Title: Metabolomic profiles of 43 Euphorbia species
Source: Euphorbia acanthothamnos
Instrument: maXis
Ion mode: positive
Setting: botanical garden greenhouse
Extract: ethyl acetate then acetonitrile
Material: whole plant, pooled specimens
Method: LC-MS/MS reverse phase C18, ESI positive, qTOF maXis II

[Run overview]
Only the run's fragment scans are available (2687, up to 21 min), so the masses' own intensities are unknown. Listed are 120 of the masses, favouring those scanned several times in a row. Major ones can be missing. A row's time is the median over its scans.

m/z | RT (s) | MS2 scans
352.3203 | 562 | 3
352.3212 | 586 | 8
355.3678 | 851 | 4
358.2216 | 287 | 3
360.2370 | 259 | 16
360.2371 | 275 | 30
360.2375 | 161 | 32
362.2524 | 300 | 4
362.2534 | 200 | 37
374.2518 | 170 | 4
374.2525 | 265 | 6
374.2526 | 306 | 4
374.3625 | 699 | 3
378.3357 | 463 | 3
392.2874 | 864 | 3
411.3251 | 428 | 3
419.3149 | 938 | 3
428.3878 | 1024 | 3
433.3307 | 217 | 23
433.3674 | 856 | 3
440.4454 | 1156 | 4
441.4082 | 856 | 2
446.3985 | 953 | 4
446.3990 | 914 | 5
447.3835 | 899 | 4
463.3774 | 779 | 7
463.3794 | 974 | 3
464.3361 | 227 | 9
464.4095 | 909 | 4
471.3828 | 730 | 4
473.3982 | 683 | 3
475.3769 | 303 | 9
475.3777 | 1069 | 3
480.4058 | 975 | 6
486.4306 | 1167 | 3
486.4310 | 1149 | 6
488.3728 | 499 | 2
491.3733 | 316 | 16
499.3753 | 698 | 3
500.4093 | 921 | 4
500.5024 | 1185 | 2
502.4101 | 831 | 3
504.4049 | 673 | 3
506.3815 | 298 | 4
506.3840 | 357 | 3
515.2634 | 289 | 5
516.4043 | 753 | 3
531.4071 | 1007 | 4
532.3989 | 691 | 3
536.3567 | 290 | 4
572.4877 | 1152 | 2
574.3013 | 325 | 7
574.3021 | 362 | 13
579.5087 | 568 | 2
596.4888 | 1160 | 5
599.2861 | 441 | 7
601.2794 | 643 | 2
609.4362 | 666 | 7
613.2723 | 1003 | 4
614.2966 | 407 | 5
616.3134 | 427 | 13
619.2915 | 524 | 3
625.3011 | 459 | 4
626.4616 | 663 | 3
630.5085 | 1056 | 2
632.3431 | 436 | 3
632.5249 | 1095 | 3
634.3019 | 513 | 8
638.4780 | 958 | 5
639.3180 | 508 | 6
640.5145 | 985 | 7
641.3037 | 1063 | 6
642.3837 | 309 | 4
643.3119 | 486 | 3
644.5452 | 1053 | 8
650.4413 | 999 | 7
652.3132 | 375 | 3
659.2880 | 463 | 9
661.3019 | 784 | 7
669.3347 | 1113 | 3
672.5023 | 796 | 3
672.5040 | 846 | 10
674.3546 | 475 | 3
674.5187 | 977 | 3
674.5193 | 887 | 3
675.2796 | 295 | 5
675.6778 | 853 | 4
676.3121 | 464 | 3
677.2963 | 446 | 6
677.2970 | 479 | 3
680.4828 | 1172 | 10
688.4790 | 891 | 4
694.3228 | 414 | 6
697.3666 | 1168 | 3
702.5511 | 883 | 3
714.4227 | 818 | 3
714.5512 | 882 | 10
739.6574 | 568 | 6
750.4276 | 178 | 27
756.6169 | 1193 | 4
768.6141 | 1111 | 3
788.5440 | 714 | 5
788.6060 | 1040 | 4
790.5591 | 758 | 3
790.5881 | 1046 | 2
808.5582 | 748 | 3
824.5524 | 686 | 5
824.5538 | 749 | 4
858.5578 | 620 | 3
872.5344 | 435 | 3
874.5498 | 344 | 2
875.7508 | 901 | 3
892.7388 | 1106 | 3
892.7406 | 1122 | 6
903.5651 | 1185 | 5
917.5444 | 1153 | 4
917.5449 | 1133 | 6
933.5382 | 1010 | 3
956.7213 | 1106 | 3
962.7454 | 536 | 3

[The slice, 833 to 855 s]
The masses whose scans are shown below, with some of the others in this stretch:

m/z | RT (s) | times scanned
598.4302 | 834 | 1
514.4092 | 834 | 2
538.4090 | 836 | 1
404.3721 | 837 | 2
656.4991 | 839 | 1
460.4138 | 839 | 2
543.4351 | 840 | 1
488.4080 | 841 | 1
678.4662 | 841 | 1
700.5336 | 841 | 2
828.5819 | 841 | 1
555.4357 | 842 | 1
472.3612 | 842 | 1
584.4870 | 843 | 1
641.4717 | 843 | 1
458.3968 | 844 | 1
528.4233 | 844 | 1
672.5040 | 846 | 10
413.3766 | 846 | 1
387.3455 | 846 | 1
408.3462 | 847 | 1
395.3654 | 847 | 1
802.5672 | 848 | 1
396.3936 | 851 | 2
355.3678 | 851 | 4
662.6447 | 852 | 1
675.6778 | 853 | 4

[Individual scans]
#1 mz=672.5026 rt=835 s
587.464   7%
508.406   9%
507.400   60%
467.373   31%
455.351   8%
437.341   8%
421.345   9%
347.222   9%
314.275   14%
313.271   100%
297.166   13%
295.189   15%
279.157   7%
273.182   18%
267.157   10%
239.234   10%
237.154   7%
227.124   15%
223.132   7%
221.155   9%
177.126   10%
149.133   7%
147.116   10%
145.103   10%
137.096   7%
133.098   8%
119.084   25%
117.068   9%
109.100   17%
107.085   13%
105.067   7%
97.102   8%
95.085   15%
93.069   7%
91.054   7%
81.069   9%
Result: C37H70NO9+; most likely C37H66O9 as [M+NH4]+. No structure assigned.
Peak formulas, by exact mass: 81.069 C6H9+; 91.054 C7H7+; 93.069 C7H9+; 95.085 C7H11+; 107.085 C8H11+; 109.100 C8H13+; 137.096 C9H13O+; 147.116 C11H15+; 177.126 C12H17O+; 223.132 C13H19O3+; 267.157 C15H23O4+; 273.182 C18H25O2+; 279.157 C16H23O4+; 295.189 C17H27O4+; 297.166 C16H25O5+; 313.271 C19H37O3+; 507.400 C31H55O5+

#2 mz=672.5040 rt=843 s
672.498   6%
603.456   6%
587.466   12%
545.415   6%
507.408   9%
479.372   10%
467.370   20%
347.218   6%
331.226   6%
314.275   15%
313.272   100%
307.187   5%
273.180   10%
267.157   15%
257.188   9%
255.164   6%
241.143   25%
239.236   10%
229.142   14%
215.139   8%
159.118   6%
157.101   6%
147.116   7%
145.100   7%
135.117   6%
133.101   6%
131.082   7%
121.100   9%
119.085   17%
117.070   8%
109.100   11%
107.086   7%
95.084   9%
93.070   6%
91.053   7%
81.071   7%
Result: C37H70NO9+; most likely C37H66O9 as [M+NH4]+. No structure assigned. This scan alone may not settle the call.
Peak formulas, by exact mass: 91.053 C7H7+; 93.070 C7H9+; 95.084 C7H11+; 109.100 C8H13+; 117.070 C9H9+; 119.085 C9H11+; 133.101 C10H13+; 135.117 C10H15+; 145.100 C11H13+; 147.116 C11H15+; 157.101 C12H13+; 229.142 C12H21O4+; 239.236 C16H31O+; 241.143 C13H21O4+; 257.188 C18H25O+; 267.157 C15H23O4+; 313.272 C19H37O3+; 467.370 C28H51O5+; 479.372 C29H51O5+; 545.415 C34H57O5+; 672.498 precursor

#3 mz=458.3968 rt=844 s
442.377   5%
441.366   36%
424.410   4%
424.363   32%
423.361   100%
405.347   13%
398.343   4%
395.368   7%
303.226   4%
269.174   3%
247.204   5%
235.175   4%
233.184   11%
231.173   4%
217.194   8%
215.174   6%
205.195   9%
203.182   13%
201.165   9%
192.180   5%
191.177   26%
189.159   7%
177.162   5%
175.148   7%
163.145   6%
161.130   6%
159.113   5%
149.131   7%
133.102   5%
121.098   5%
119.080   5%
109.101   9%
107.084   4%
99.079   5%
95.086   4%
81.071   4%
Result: Ion formula C30H52NO2+; adduct and structure open. This scan alone may not settle the call.

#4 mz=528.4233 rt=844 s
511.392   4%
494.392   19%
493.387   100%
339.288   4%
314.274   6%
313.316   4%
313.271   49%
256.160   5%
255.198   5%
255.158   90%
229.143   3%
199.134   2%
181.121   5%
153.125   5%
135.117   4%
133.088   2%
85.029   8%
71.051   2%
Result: Ion formula probably C30H58NO6+.
Peak formulas, by exact mass: 181.121 C11H17O2+; 255.158 C14H23O4+; 313.271 C19H37O3+; 493.387 C30H53O5+ loss of H2O + NH3

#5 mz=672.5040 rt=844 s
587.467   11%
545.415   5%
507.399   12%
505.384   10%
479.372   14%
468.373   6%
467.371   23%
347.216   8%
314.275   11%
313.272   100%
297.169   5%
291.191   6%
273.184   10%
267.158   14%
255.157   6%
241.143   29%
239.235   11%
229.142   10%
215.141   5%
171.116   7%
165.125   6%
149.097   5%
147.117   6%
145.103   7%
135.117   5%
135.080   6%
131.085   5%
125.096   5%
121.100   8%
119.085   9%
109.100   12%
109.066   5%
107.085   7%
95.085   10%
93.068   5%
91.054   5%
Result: C37H70NO9+; most likely C37H66O9 as [M+NH4]+. No structure assigned. This scan alone may not settle the call.
Peak formulas, by exact mass: 91.054 C7H7+; 95.085 C7H11+; 107.085 C8H11+; 109.100 C8H13+; 119.085 C9H11+; 131.085 C10H11+; 135.080 C9H11O+; 135.117 C10H15+; 147.117 C11H15+; 171.116 C13H15+; 229.142 C12H21O4+; 239.235 C16H31O+; 241.143 C13H21O4+; 255.157 C14H23O4+; 267.158 C15H23O4+; 273.184 C18H25O2+; 313.272 C19H37O3+; 467.371 C28H51O5+; 479.372 C29H51O5+; 507.399 C31H55O5+; 545.415 C34H57O5+

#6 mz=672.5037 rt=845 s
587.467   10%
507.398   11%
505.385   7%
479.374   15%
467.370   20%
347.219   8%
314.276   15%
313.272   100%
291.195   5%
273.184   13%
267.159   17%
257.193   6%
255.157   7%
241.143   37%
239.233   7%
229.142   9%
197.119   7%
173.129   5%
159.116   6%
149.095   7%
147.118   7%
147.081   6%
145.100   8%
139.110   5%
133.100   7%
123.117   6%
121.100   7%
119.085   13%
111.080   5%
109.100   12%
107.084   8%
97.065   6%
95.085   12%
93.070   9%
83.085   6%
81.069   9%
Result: C37H70NO9+; most likely C37H66O9 as [M+NH4]+. No structure assigned. This scan alone may not settle the call.
Peak formulas, by exact mass: 81.069 C6H9+; 83.085 C6H11+; 93.070 C7H9+; 95.085 C7H11+; 107.084 C8H11+; 109.100 C8H13+; 111.080 C7H11O+; 119.085 C9H11+; 123.117 C9H15+; 133.100 C10H13+; 139.110 C9H15O+; 145.100 C11H13+; 149.095 C10H13O+; 159.116 C12H15+; 229.142 C12H21O4+; 241.143 C13H21O4+; 255.157 C14H23O4+; 273.184 C18H25O2+; 291.195 C18H27O3+; 313.272 C19H37O3+; 347.219 C21H31O4+; 467.370 C28H51O5+

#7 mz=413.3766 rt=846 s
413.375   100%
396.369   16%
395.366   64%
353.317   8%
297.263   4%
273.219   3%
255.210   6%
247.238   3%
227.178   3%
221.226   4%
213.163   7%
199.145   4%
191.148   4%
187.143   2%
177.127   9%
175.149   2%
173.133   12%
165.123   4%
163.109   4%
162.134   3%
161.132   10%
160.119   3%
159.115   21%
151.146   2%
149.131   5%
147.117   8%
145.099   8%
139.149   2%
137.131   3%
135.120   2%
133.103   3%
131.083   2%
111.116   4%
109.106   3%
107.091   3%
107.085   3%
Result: Ion formula C29H49O+; adduct and structure open. Likely class: Steroids and steroid derivatives.
Peak formulas, by exact mass: 107.085 C8H11+; 111.116 C8H15+; 149.131 C11H17+; 159.115 C12H15+; 177.127 C12H17O+; 213.163 C16H21+; 227.178 C17H23+; 255.210 C19H27+; 273.219 C19H29O+; 353.317 C26H41+ loss of C3H8O; 395.366 C29H47+ loss of H2O; 413.375 precursor

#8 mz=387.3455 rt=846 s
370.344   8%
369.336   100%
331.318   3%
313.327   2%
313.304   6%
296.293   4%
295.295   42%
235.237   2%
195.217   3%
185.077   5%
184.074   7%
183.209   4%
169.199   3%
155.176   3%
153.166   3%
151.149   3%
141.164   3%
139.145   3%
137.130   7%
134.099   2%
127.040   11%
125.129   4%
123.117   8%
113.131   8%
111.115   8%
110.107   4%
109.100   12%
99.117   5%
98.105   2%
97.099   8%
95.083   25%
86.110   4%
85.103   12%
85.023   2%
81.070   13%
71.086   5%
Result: Ion formula probably C23H47O4+. Another ion of the same compound would help confirm this.

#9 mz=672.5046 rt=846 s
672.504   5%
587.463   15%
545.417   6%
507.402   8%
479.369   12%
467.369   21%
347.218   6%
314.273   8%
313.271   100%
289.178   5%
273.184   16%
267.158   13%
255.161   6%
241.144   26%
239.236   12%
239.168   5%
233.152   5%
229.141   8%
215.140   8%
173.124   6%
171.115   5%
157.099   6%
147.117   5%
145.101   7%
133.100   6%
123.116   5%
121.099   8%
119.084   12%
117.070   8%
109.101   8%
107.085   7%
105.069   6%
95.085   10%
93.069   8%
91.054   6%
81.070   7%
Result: Ion formula probably C37H70NO9+. This scan alone may not settle the call.
Peak formulas, by exact mass: 81.070 C6H9+; 91.054 C7H7+; 93.069 C7H9+; 95.085 C7H11+; 105.069 C8H9+; 107.085 C8H11+; 117.070 C9H9+; 119.084 C9H11+; 123.116 C9H15+; 133.100 C10H13+; 145.101 C11H13+; 147.117 C11H15+; 171.115 C13H15+; 233.152 C15H21O2+; 239.236 C16H31O+; 241.144 C16H19NO+•; 267.158 C15H23O4+; 289.178 C18H25O3+; 313.271 C19H37O3+; 347.218 C21H31O4+; 467.369 C28H51O5+; 479.369 C29H51O5+; 507.402 C31H55O5+; 545.417 C34H57O5+; 672.504 precursor

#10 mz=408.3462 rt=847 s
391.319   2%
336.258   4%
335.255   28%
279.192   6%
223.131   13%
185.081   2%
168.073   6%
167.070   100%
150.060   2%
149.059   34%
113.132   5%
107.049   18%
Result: [M+NH4]+ of C25H42O3; probably Octyl-3,5-di-tert-butyl-4-hydroxyhydrocinnamate, CCCCCCCCOC(=O)CCc1cc(C(C)(C)C)c(O)c(C(C)(C)C)c1 or a near isomer.
Structure candidates for C25H42O3 [M+NH4]+, most likely first: Octyl-3,5-di-tert-butyl-4-hydroxyhydrocinnamate, CCCCCCCCOC(=O)CCc1cc(C(C)(C)C)c(O)c(C(C)(C)C)c1 (0.41); 2-ethylhexyl 3-(3,5-ditert-butyl-4-hydroxyphenyl)propanoate, CCCCC(CC)COC(=O)CCc1cc(C(C)(C)C)c(O)c(C(C)(C)C)c1 (0.09); CC(C)CCCCCOC(=O)CCc1cc(C(C)(C)C)c(O)c(C(C)(C)C)c1 (0.03); none of these (0.47)
Peak formulas, by exact mass: 107.049 C7H7O+; 113.132 C8H17+; 149.059 C9H9O2+; 167.070 C9H11O3+; 223.131 C13H19O3+; 279.192 C17H27O3+; 335.255 C21H35O3+ loss of C4H11N

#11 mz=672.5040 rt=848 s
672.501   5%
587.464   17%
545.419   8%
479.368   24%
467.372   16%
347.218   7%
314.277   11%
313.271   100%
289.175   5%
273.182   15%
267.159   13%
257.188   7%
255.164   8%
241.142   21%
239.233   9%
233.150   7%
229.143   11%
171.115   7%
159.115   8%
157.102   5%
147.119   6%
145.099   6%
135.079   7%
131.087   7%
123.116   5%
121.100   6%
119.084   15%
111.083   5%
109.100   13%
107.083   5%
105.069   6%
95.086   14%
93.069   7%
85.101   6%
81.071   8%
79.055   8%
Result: By mass alone: 171.115 C13H15+, 159.115 C12H15+, 119.084 C9H11+, 109.100 C8H13+, 105.069 C8H9+, 93.069 C7H9+, 85.101 C6H13+. No confident formula. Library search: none.

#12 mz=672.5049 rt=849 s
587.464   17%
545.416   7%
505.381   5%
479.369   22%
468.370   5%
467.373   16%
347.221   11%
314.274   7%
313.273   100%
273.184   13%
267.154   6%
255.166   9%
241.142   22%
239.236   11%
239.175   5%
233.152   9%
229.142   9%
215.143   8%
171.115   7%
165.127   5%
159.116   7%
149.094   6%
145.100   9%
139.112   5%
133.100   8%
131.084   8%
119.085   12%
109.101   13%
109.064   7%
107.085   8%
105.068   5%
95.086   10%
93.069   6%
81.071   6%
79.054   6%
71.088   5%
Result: By mass alone: 165.127 C11H17O+, 159.116 C12H15+, 145.100 C11H13+, 133.100 C10H13+, 131.084 C10H11+, 119.085 C9H11+, 109.064 C7H9O+, 107.085 C8H11+, 93.069 C7H9+, 79.054 C6H7+. No confident formula. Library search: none.

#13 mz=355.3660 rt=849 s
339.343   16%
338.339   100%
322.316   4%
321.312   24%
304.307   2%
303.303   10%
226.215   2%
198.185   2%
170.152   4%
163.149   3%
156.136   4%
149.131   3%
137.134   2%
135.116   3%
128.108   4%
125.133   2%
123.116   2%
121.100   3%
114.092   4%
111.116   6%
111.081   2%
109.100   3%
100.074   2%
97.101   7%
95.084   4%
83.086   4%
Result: Ion formula probably C22H47N2O+.
Peak formulas, by exact mass: 97.101 C7H13+; 111.116 C8H15+; 338.339 C22H44NO+ loss of NH3

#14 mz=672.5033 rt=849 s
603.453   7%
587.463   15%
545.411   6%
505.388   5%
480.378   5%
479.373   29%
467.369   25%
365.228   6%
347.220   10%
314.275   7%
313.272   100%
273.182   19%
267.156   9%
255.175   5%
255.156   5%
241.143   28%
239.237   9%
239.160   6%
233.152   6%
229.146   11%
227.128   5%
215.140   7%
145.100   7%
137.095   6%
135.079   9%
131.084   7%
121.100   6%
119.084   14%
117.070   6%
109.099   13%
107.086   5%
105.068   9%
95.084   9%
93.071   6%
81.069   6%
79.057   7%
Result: By mass alone: 145.100 C11H13+, 131.084 C10H11+, 119.084 C9H11+, 81.069 C6H9+. No confident formula. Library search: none.

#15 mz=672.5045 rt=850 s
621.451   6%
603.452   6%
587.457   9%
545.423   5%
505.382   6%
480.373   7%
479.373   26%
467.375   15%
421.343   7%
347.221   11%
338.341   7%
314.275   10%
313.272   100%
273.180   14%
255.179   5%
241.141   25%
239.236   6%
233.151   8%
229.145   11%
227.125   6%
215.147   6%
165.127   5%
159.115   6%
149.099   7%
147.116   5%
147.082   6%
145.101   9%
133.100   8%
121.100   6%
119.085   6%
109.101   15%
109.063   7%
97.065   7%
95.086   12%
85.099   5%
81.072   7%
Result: By mass alone: 159.115 C12H15+, 145.101 C11H13+, 133.100 C10H13+, 119.085 C9H11+, 109.101 C8H13+, 97.065 C6H9O+. No confident formula. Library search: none.

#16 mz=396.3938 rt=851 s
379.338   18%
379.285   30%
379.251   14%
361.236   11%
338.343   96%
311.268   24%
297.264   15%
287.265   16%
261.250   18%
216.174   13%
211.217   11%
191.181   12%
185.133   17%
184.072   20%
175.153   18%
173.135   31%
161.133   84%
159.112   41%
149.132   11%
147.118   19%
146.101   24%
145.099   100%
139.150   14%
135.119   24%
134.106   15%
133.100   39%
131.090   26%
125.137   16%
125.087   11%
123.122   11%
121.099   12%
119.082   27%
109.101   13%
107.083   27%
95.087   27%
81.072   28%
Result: Ion formula probably C24H50N3O+. Another ion of the same compound would help confirm this.

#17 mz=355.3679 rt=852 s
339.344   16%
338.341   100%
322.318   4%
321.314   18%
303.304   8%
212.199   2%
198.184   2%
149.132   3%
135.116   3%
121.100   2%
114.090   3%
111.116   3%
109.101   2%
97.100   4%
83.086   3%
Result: Ion formula probably C22H47N2O+.

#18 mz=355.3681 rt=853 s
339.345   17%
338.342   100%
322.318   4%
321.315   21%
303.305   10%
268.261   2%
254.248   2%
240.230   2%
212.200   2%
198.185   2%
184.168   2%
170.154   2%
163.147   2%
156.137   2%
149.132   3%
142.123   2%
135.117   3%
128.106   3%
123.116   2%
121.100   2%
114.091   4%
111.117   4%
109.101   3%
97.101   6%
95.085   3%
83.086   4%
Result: Ion formula probably C22H47N2O+. Another ion of the same compound would help confirm this.

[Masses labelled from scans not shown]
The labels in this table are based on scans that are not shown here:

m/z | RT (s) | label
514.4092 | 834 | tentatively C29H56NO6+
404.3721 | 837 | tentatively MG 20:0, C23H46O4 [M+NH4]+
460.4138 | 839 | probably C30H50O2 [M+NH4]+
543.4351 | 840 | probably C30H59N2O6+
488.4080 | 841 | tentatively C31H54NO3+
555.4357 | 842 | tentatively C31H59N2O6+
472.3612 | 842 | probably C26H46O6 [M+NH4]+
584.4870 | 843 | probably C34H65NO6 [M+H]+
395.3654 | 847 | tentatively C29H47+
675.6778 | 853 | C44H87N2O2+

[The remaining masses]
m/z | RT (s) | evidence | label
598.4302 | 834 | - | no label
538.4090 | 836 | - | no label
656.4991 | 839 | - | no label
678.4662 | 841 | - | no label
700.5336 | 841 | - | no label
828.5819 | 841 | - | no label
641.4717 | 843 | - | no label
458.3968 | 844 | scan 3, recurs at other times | probably C30H52NO2+ (perhaps background, or a peak's tail)
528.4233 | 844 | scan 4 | tentatively C30H58NO6+
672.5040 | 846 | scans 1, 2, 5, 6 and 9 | probably C37H66O9 [M+NH4]+
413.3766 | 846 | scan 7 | C29H49O+
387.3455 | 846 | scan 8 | tentatively C23H47O4+
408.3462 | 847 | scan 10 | likely Octyl-3,5-di-tert-butyl-4-hydroxyhydrocinnamate or an isomer, C25H42O3 [M+NH4]+, usually a lab contaminant
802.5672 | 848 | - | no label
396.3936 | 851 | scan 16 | tentatively C24H50N3O+
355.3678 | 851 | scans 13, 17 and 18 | tentatively C22H47N2O+
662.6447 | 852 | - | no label